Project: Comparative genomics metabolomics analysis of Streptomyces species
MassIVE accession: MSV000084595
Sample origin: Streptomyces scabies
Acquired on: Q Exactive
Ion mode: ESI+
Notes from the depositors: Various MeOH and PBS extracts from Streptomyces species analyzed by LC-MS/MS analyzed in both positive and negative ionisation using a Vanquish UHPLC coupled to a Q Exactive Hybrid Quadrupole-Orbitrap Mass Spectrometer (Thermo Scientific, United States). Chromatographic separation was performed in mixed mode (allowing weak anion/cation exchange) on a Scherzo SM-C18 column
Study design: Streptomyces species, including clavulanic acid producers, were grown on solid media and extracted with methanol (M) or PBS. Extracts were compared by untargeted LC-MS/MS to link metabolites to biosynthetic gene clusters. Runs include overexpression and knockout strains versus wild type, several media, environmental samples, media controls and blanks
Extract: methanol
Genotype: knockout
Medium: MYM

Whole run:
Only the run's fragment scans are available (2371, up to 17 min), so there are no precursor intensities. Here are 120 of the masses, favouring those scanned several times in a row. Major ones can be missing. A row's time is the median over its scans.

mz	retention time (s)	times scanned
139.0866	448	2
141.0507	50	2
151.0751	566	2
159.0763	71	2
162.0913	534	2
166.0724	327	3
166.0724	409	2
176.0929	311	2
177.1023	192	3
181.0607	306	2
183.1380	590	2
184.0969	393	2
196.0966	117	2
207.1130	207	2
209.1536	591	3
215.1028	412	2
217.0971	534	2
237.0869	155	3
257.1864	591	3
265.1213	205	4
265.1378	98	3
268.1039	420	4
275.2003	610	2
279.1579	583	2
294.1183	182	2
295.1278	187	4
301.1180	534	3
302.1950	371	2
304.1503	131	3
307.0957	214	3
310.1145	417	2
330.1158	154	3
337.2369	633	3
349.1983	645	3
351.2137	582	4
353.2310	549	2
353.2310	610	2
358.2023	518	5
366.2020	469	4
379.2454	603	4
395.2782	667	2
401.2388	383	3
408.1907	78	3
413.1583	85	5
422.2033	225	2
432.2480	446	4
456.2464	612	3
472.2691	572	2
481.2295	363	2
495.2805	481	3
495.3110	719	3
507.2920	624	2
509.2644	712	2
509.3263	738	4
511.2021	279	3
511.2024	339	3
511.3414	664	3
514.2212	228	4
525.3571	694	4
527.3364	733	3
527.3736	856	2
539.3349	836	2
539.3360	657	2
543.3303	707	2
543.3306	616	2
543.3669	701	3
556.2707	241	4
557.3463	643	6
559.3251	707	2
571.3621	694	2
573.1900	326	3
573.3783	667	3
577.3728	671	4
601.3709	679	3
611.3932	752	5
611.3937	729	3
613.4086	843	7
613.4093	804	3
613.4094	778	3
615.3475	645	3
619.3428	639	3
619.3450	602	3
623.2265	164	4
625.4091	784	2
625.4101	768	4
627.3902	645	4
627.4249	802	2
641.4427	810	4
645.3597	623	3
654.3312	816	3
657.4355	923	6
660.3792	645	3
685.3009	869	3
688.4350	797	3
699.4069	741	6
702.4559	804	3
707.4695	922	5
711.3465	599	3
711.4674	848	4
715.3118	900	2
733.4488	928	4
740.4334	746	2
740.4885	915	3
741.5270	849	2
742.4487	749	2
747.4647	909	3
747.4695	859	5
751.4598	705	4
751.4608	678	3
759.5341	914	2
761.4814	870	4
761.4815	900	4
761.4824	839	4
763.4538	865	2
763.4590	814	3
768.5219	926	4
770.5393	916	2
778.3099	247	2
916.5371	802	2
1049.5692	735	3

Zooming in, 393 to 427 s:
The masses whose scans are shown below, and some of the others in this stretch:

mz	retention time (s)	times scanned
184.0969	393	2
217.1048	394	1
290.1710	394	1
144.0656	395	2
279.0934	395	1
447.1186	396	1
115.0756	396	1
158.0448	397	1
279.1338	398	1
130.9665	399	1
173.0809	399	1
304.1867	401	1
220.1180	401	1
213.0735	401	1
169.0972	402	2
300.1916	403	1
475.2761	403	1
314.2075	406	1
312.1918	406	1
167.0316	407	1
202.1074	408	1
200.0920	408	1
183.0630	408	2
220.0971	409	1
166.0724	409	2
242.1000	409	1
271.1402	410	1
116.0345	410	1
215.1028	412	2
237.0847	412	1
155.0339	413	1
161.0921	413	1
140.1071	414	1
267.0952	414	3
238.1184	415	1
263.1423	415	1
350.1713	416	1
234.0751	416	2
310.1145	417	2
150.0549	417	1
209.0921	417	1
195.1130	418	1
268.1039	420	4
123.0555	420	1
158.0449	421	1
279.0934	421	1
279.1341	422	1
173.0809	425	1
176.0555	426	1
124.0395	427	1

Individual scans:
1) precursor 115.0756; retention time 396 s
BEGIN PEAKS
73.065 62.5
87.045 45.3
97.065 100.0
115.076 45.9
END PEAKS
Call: Ion C6H11O2+, likely [M+H]+ of C6H10O2; structure open. Estimated probability 0.97.
Annotated peaks: 115.076 = precursor; 97.065 = C6H9O+; 87.045 = C4H7O2+; 73.065 = C4H9O+
Structure candidates for C6H10O2 [M+H]+, most likely first: 5-Hexanolide, CC1CCCC(=O)O1 18%; 3-hexenoic acid, CCC=CCC(=O)O 8%; Hexane-2,5-dione, CC(=O)CCC(C)=O 4%; 4-ethyl-4-methyloxetan-2-one, CCC1(C)CC(=O)O1 3%; Gamma-Caprolactone, CCC1CCC(=O)O1 3%; none of these 64%

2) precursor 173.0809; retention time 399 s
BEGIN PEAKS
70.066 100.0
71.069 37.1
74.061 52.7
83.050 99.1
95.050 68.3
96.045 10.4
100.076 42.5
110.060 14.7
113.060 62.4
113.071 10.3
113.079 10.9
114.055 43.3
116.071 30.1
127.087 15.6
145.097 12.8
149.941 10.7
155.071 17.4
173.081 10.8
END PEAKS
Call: Precursor loses H2O to 155.071, C2H4O2 to 113.060. Small ions: 155.071 C8H11O3+, 127.087 C6H11N2O+, 116.071 C5H10NO2+, 114.055 C5H8NO2+, 113.071 C5H9N2O+, 113.060 C6H9O2+, 110.060 C6H8NO+, 100.076 C5H10NO+, 96.045 C5H6NO+, 95.050 C6H7O+, 83.050 C5H7O+, 70.066 C4H8N+. Often a marker: 70.066 (proline immonium); isomers are possible. No confident formula. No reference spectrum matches.

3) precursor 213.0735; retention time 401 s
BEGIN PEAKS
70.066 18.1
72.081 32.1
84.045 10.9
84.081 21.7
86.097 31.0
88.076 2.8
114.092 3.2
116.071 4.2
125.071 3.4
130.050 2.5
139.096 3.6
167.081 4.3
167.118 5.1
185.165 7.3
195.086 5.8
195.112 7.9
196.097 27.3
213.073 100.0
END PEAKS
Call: Small ions: 84.045 C4H6NO+, 70.066 C4H8N+. Often a marker: 84.045 (glutamate or glutamine fragment), 70.066 (proline immonium); isomers are possible. No confident formula. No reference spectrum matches.

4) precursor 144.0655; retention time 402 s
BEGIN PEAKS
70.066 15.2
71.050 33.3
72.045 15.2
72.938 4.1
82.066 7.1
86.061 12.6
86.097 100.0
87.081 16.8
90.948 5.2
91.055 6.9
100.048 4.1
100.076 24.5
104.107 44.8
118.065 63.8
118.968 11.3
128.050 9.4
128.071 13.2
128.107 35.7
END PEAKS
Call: Ion formula C6H10NO3+; adduct and structure open. A better scan would help confirm this. Some main peaks are unassigned, so the spectrum may be mixed.

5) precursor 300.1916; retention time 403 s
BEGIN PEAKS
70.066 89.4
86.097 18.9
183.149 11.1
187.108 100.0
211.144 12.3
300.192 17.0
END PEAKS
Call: Ion C14H26N3O4+, likely [M+H]+ of C14H25N3O4; structure open. Estimated probability 1.00.
Annotated peaks: 300.192 = precursor; 211.144 = C11H19N2O2+; 187.108 = C8H15N2O3+; 183.149 = C10H19N2O+; 86.097 = C5H12N+; 70.066 = C4H8N+
Structure candidates for C14H25N3O4 [M+H]+, most likely first: Ile-Pro-Ala, CCC(C)C(N)C(=O)N1CCCC1C(=O)NC(C)C(=O)O 16%; Leu-Pro-Ala, CC(C)CC(N)C(=O)N1CCCC1C(=O)NC(C)C(=O)O 11%; none of these 73%

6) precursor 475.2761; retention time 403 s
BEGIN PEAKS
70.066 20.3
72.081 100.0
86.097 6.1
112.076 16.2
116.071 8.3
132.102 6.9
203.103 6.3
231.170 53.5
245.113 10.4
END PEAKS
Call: Ion formula probably C21H39N4O8+. Estimated probability 0.53.
Annotated peaks: 245.113 = C10H17N2O5+; 231.170 = C11H23N2O3+; 203.103 = C8H15N2O4+; 132.102 = C6H14NO2+; 116.071 = C5H10NO2+; 112.076 = C6H10NO+; 86.097 = C5H12N+; 72.081 = C4H10N+; 70.066 = C4H8N+

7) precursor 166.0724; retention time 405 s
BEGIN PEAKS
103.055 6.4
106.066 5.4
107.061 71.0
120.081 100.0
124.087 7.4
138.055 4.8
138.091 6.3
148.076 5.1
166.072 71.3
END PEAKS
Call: Ion formula probably C6H8N5O+.

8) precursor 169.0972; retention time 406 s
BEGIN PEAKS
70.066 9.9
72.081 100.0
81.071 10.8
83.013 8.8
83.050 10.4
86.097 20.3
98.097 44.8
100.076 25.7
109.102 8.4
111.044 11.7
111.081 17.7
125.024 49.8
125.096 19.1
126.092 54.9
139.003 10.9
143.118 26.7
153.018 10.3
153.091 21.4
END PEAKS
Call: Ion C8H13N2O2+, likely [M+H]+ of C8H12N2O2; structure open. Estimated probability 0.78.
Annotated peaks: 126.092 = C7H12NO+; 111.081 = C7H11O+; 111.044 = C6H7O2+; 100.076 = C5H10NO+; 98.097 = C6H12N+; 86.097 = C5H12N+; 83.050 = C5H7O+; 83.013 = C4H3O2+; 81.071 = C6H9+; 72.081 = C4H10N+; 70.066 = C4H8N+
Structure candidates for C8H12N2O2 [M+H]+, most likely first: Hexamethylene diisocyanate, O=C=NCCCCCCN=C=O 30%; none of these 70%

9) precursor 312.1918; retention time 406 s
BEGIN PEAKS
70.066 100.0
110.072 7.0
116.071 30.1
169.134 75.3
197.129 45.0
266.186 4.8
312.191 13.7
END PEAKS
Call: Tentatively Pro-Val-Pro, CC(C)C(NC(=O)C1CCCN1)C(=O)N1CCCC1C(=O)O or a related isomer (C15H25N3O4, [M+H]+). Estimated probability 0.63. Likely class: Carboxylic acids and derivatives.
Annotated peaks: 312.191 = precursor; 266.186 = C14H24N3O2+; 197.129 = C10H17N2O2+; 169.134 = C9H17N2O+; 116.071 = C5H10NO2+; 110.072 = C5H8N3+; 70.066 = C4H8N+

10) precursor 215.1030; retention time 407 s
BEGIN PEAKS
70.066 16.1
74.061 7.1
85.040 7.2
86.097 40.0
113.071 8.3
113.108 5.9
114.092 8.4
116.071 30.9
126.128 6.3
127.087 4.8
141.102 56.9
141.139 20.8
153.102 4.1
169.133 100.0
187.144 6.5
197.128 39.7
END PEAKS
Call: Ion C9H15N2O4+, likely [M+H]+ of C9H14N2O4; structure open.

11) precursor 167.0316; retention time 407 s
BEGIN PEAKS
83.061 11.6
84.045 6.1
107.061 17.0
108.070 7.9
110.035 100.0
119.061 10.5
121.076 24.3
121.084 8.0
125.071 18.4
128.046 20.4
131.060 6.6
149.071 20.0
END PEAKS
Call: Ion formula probably C6H8NaO4+. This ion alone may not settle the call.

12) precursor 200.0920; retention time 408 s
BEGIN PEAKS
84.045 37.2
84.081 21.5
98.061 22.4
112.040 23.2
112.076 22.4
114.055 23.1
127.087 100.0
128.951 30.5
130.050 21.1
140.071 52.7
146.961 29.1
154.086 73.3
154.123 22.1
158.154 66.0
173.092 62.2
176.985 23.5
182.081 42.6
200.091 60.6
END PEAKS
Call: Ion formula probably C9H14NO4+. Estimated probability 0.84.
Annotated peaks: 200.091 = precursor; 182.081 = C9H12NO3+; 154.086 = C8H12NO2+; 140.071 = C7H10NO2+; 130.050 = C5H8NO3+; 114.055 = C5H8NO2+; 112.076 = C6H10NO+; 112.040 = C5H6NO2+; 98.061 = C5H8NO+; 84.081 = C5H10N+; 84.045 = C4H6NO+

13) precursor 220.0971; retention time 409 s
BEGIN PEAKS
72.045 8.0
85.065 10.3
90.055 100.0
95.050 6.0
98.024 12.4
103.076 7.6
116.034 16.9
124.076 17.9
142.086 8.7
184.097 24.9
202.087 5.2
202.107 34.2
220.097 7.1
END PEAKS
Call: Ion formula probably C12H14NO3+. Estimated probability 0.71.
Annotated peaks: 220.097 = precursor; 202.087 = C12H12NO2+; 124.076 = C7H10NO+; 116.034 = C4H6NO3+; 98.024 = C4H4NO2+; 95.050 = C6H7O+; 90.055 = C3H8NO2+; 85.065 = C5H9O+; 72.045 = C3H6NO+

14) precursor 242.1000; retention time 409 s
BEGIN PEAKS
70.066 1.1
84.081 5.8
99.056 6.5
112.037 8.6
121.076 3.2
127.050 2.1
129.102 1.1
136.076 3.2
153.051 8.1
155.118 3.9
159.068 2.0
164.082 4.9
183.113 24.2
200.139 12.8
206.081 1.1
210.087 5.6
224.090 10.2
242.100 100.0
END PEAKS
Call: Ion formula C9H17NNaO5+; adduct and structure open.

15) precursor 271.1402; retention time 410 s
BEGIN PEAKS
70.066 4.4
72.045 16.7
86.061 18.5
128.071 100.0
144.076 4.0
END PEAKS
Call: Ion formula probably C11H19N4O4+. Estimated probability 0.83.
Annotated peaks: 144.076 = C5H10N3O2+; 128.071 = C6H10NO2+; 86.061 = C4H8NO+; 72.045 = C3H6NO+; 70.066 = C4H8N+

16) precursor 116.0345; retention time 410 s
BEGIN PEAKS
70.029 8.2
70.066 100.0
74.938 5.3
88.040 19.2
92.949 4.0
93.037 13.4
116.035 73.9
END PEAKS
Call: Ion formula C4H6NO3+; adduct and structure open. May be an in-source fragment.

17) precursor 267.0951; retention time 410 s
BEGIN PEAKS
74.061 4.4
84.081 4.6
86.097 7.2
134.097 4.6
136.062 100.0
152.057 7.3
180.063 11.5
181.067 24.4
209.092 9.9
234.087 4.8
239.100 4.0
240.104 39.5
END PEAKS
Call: Ion C10H16N2NaO5+, likely [M+Na]+ of C10H16N2O5; structure open. This ion alone may not settle the call. Estimated probability 0.89.
Annotated peaks: 239.100 = C9H16N2NaO4+; 209.092 = C10H13N2O3+; 180.063 = C7H11NNaO3+; 134.097 = C9H12N+; 86.097 = C5H12N+; 84.081 = C5H10N+; 74.061 = C3H8NO+

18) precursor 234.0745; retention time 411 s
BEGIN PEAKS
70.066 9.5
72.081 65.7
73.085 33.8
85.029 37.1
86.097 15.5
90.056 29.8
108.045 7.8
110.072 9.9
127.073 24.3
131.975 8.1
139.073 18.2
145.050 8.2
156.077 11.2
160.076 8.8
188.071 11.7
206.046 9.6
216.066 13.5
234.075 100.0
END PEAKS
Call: Small ions: 156.077 C6H10N3O2+, 145.050 C6H9O4+, 110.072 C5H8N3+, 108.045 C6H6NO+, 90.056 C3H8NO2+, 85.029 C4H5O2+, 72.081 C4H10N+, 70.066 C4H8N+. Often a marker: 110.072 (histidine immonium); isomers are possible. No confident formula. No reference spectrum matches.

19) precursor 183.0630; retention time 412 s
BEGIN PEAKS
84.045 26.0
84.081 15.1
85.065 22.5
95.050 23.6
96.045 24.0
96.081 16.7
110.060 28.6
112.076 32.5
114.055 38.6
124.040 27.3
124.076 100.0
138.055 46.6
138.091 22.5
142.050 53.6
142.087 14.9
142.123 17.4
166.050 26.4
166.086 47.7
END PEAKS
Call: Small ions: 142.050 C6H8NO3+, 138.055 C7H8NO2+, 124.040 C6H6NO2+, 114.055 C5H8NO2+, 110.060 C6H8NO+, 85.065 C5H9O+. No confident formula. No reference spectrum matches.

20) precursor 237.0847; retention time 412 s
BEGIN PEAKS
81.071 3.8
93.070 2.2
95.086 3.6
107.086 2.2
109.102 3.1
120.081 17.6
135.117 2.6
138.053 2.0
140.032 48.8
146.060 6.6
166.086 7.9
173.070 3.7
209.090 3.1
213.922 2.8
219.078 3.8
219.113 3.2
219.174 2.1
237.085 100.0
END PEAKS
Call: Comes out with scan 10, and together they fit one molecule, C9H14N2O4, as [M+H]+ there and [M+Na]+ here. The ion is then C9H14N2NaO4+.
Annotated peaks: 237.085 = precursor; 209.090 = C8H14N2NaO3+; 166.086 = C9H12NO2+; 146.060 = C9H8NO+; 140.032 = C4H7NNaO3+; 138.053 = C5H9NNaO2+; 120.081 = C8H10N+; 109.102 = C8H13+; 107.086 = C8H11+; 95.086 = C7H11+; 93.070 = C7H9+; 81.071 = C6H9+
Structure candidates for C9H14N2O4 [M+Na]+, most likely first: NC(=O)CCC(=O)N1CCCC1C(=O)O (in silico) 11%; none of these 89%

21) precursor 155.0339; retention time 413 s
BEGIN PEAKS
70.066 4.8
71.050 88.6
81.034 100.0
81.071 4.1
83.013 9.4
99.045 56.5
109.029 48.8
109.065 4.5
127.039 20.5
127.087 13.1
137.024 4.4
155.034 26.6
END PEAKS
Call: Likely patulin, O=C1C=C2C(=CCOC2O)O1 or a close isomer (C7H6O4, [M+H]+). Estimated probability 0.76.
Annotated peaks: 155.034 = precursor; 137.024 = C7H5O3+; 127.039 = C6H7O3+; 109.029 = C6H5O2+; 99.045 = C5H7O2+; 83.013 = C4H3O2+; 81.034 = C5H5O+; 71.050 = C4H7O+
Structure candidates for C7H6O4 [M+H]+, most likely first: patulin, O=C1C=C2C(=CCOC2O)O1 50%; neopatulin, O=C1C=C2COC(O)C=C2O1 6%; none of these 44%

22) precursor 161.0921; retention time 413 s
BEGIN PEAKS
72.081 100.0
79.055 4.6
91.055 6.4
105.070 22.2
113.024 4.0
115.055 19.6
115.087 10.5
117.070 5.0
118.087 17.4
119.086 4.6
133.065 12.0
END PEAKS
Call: [M+H]+ of C6H12N2O3; best candidate, uncertain: N-carbamoyl-valine, CC(C)C(NC(N)=O)C(=O)O. Estimated probability 0.61. Likely class: Carboxylic acids and derivatives.
Annotated peaks: 118.087 = C5H12NO2+; 115.087 = C5H11N2O+; 72.081 = C4H10N+
Structure candidates for C6H12N2O3 [M+H]+, most likely first: N-carbamoyl-valine, CC(C)C(NC(N)=O)C(=O)O 61%; none of these 39%

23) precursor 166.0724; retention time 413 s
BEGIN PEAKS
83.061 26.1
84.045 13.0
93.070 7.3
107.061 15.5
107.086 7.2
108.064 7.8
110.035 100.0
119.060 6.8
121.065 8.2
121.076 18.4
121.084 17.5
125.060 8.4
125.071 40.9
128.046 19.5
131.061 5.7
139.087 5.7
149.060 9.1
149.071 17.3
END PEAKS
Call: Ion C6H8N5O+, likely [M+H]+ of C6H7N5O; structure open. Estimated probability 0.76.
Annotated peaks: 110.035 = C4H4N3O+; 84.045 = C4H6NO+; 83.061 = C4H7N2+

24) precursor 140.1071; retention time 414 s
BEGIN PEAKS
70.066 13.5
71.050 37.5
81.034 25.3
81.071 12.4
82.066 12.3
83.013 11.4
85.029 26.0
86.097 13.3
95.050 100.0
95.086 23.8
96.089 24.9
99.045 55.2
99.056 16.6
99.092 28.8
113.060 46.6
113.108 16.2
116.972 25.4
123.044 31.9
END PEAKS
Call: Ion C8H14NO+, likely [M+H]+ of C8H13NO; structure open. Some main peaks are unassigned, so the spectrum may be mixed.

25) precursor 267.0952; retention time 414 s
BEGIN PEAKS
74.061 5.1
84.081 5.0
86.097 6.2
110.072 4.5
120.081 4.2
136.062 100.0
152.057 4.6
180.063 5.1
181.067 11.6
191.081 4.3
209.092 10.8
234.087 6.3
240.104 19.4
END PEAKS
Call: Ion C10H16N2NaO5+, likely [M+Na]+ of C10H16N2O5; structure open. Estimated probability 0.90. Likely class: Carboxylic acids and derivatives. This ion alone may not settle the call.
Annotated peaks: 209.092 = C10H13N2O3+; 191.081 = C10H11N2O2+; 180.063 = C7H11NNaO3+; 120.081 = C8H10N+; 86.097 = C5H12N+; 84.081 = C5H10N+; 74.061 = C3H8NO+

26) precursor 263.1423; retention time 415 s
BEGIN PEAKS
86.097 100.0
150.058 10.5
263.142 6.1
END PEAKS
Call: Ion C11H23N2O3S+, likely [M+H]+ of C11H22N2O3S; structure open. Estimated probability 0.90. Likely class: Carboxylic acids and derivatives.
Annotated peaks: 263.142 = precursor; 150.058 = C5H12NO2S+; 86.097 = C5H12N+
Structure candidates for C11H22N2O3S [M+H]+, most likely first: Leu-met, CSCCC(NC(=O)C(N)CC(C)C)C(=O)O 17%; H-Ile-Met-OH, CCC(C)C(N)C(=O)NC(CCSC)C(=O)O 7%; none of these 76%

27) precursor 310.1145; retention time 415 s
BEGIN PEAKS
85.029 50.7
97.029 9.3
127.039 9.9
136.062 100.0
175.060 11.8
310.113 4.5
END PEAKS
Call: Ion C12H16N5O5+, likely [M+H]+ of C12H15N5O5; structure open. Estimated probability 0.99. Likely class: Purine nucleosides.
Annotated peaks: 310.113 = precursor; 175.060 = C7H11O5+; 136.062 = C5H6N5+; 127.039 = C6H7O3+; 97.029 = C5H5O2+; 85.029 = C4H5O2+
Structure candidates for C12H15N5O5 [M+H]+, most likely first: CC(=O)OC1C(O)C(CO)OC1n1cnc2c(N)ncnc21 24%; CC(=O)OC1C(CO)OC(n2cnc3c(N)ncnc32)C1O 16%; none of these 60%

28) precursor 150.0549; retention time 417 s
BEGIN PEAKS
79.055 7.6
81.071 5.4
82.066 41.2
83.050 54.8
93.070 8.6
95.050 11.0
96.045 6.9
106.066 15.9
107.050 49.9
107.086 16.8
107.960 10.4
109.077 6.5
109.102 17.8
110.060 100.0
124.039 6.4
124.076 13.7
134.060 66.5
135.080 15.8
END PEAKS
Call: Ion formula C8H8NO2+; adduct and structure open. Estimated probability 1.00.
Annotated peaks: 124.039 = C6H6NO2+; 107.050 = C7H7O+; 106.066 = C7H8N+; 96.045 = C5H6NO+; 95.050 = C6H7O+; 83.050 = C5H7O+; 79.055 = C6H7+

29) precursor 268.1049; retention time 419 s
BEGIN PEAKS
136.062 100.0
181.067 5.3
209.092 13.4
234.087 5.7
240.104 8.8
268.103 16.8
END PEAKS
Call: Precursor loses C5H8O4 to 136.062. Small ions: 136.062 C5H6N5+. Often a marker: 136.062 (protonated adenine); isomers are possible. Candidate ion formulas, none certain: C10H14N5O4+, score 0.20. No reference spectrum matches.

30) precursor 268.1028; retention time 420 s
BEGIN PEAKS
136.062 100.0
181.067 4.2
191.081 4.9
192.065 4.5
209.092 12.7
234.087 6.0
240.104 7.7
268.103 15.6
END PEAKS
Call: Precursor loses C5H8O4 to 136.062. Small ions: 136.062 C5H6N5+. Often a marker: 136.062 (protonated adenine); isomers are possible. No confident formula. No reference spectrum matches.

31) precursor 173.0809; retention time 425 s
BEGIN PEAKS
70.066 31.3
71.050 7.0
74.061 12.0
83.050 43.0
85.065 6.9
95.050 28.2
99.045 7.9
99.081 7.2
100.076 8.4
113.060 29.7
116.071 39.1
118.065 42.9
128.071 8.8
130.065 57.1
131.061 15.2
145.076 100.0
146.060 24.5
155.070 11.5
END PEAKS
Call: Precursor loses H2O to 155.070, C2H4O2 to 113.060. Small ions: 155.070 C8H11O3+, 145.076 C9H9N2+, 131.061 C8H7N2+, 130.065 C9H8N+, 128.071 C6H10NO2+, 118.065 C8H8N+, 116.071 C5H10NO2+, 113.060 C6H9O2+, 100.076 C5H10NO+, 99.081 C6H11O+, 99.045 C5H7O2+, 95.050 C6H7O+, 85.065 C5H9O+, 83.050 C5H7O+, 71.050 C4H7O+. Often a marker: 130.065 (indole methylene); isomers are possible. No confident formula. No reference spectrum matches.

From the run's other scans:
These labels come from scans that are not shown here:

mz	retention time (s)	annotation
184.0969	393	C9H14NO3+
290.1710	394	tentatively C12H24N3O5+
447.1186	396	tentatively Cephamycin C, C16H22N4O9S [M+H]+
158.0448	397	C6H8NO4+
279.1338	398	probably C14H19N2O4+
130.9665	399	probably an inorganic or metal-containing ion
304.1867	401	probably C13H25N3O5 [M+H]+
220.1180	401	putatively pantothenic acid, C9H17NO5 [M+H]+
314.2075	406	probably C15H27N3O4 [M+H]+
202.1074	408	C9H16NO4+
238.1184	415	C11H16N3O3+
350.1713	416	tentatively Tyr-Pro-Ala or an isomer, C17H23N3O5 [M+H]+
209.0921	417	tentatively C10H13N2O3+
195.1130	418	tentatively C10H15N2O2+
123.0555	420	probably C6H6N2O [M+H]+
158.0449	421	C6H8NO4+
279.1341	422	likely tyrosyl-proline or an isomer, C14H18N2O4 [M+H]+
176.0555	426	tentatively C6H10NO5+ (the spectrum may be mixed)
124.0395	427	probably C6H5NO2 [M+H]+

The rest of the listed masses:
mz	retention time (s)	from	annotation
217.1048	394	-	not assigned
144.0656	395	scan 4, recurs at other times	probably C6H10NO3+ (the spectrum may be mixed) (perhaps background, or a peak's tail)
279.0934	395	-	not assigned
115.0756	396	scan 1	probably C6H10O2 [M+H]+
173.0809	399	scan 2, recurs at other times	not assigned (perhaps background, or a peak's tail)
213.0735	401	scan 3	not assigned
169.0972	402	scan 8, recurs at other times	probably C8H12N2O2 [M+H]+ (perhaps background, or a peak's tail)
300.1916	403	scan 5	probably C14H25N3O4 [M+H]+
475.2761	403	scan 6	tentatively C21H39N4O8+
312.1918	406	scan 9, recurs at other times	tentatively Pro-Val-Pro or an isomer, C15H25N3O4 [M+H]+ (perhaps background, or a peak's tail)
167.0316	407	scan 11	tentatively C6H8NaO4+
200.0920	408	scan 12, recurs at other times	tentatively C9H14NO4+ (perhaps background, or a peak's tail)
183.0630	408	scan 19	not assigned
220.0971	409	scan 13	tentatively C12H14NO3+
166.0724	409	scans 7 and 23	probably C6H7N5O [M+H]+
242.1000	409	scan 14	probably C9H17NNaO5+
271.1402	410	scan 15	tentatively C11H19N4O4+
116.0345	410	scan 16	probably C4H6NO3+
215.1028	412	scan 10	probably C9H14N2O4 [M+H]+
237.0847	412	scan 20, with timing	probably [M+Na]+ of the molecule that gives 215.1028 (C9H14N2O4)
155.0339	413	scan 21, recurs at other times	likely patulin or an isomer, C7H6O4 [M+H]+ (perhaps background, or a peak's tail)
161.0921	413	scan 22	tentatively N-carbamoyl-valine, C6H12N2O3 [M+H]+
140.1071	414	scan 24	probably C8H13NO [M+H]+ (the spectrum may be mixed)
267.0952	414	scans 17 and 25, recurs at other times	probably C10H16N2O5 [M+Na]+ (perhaps background, or a peak's tail)
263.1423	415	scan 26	probably C11H22N2O3S [M+H]+
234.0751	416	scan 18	not assigned
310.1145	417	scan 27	probably C12H15N5O5 [M+H]+
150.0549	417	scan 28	C8H8NO2+
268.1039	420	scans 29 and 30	not assigned
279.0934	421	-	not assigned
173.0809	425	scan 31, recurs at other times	not assigned (perhaps background, or a peak's tail)

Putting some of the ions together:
- At 412 s, 2 masses probably come from one molecule, C9H14N2O4: 215.1028 [M+H]+ and 237.0847 [M+Na]+.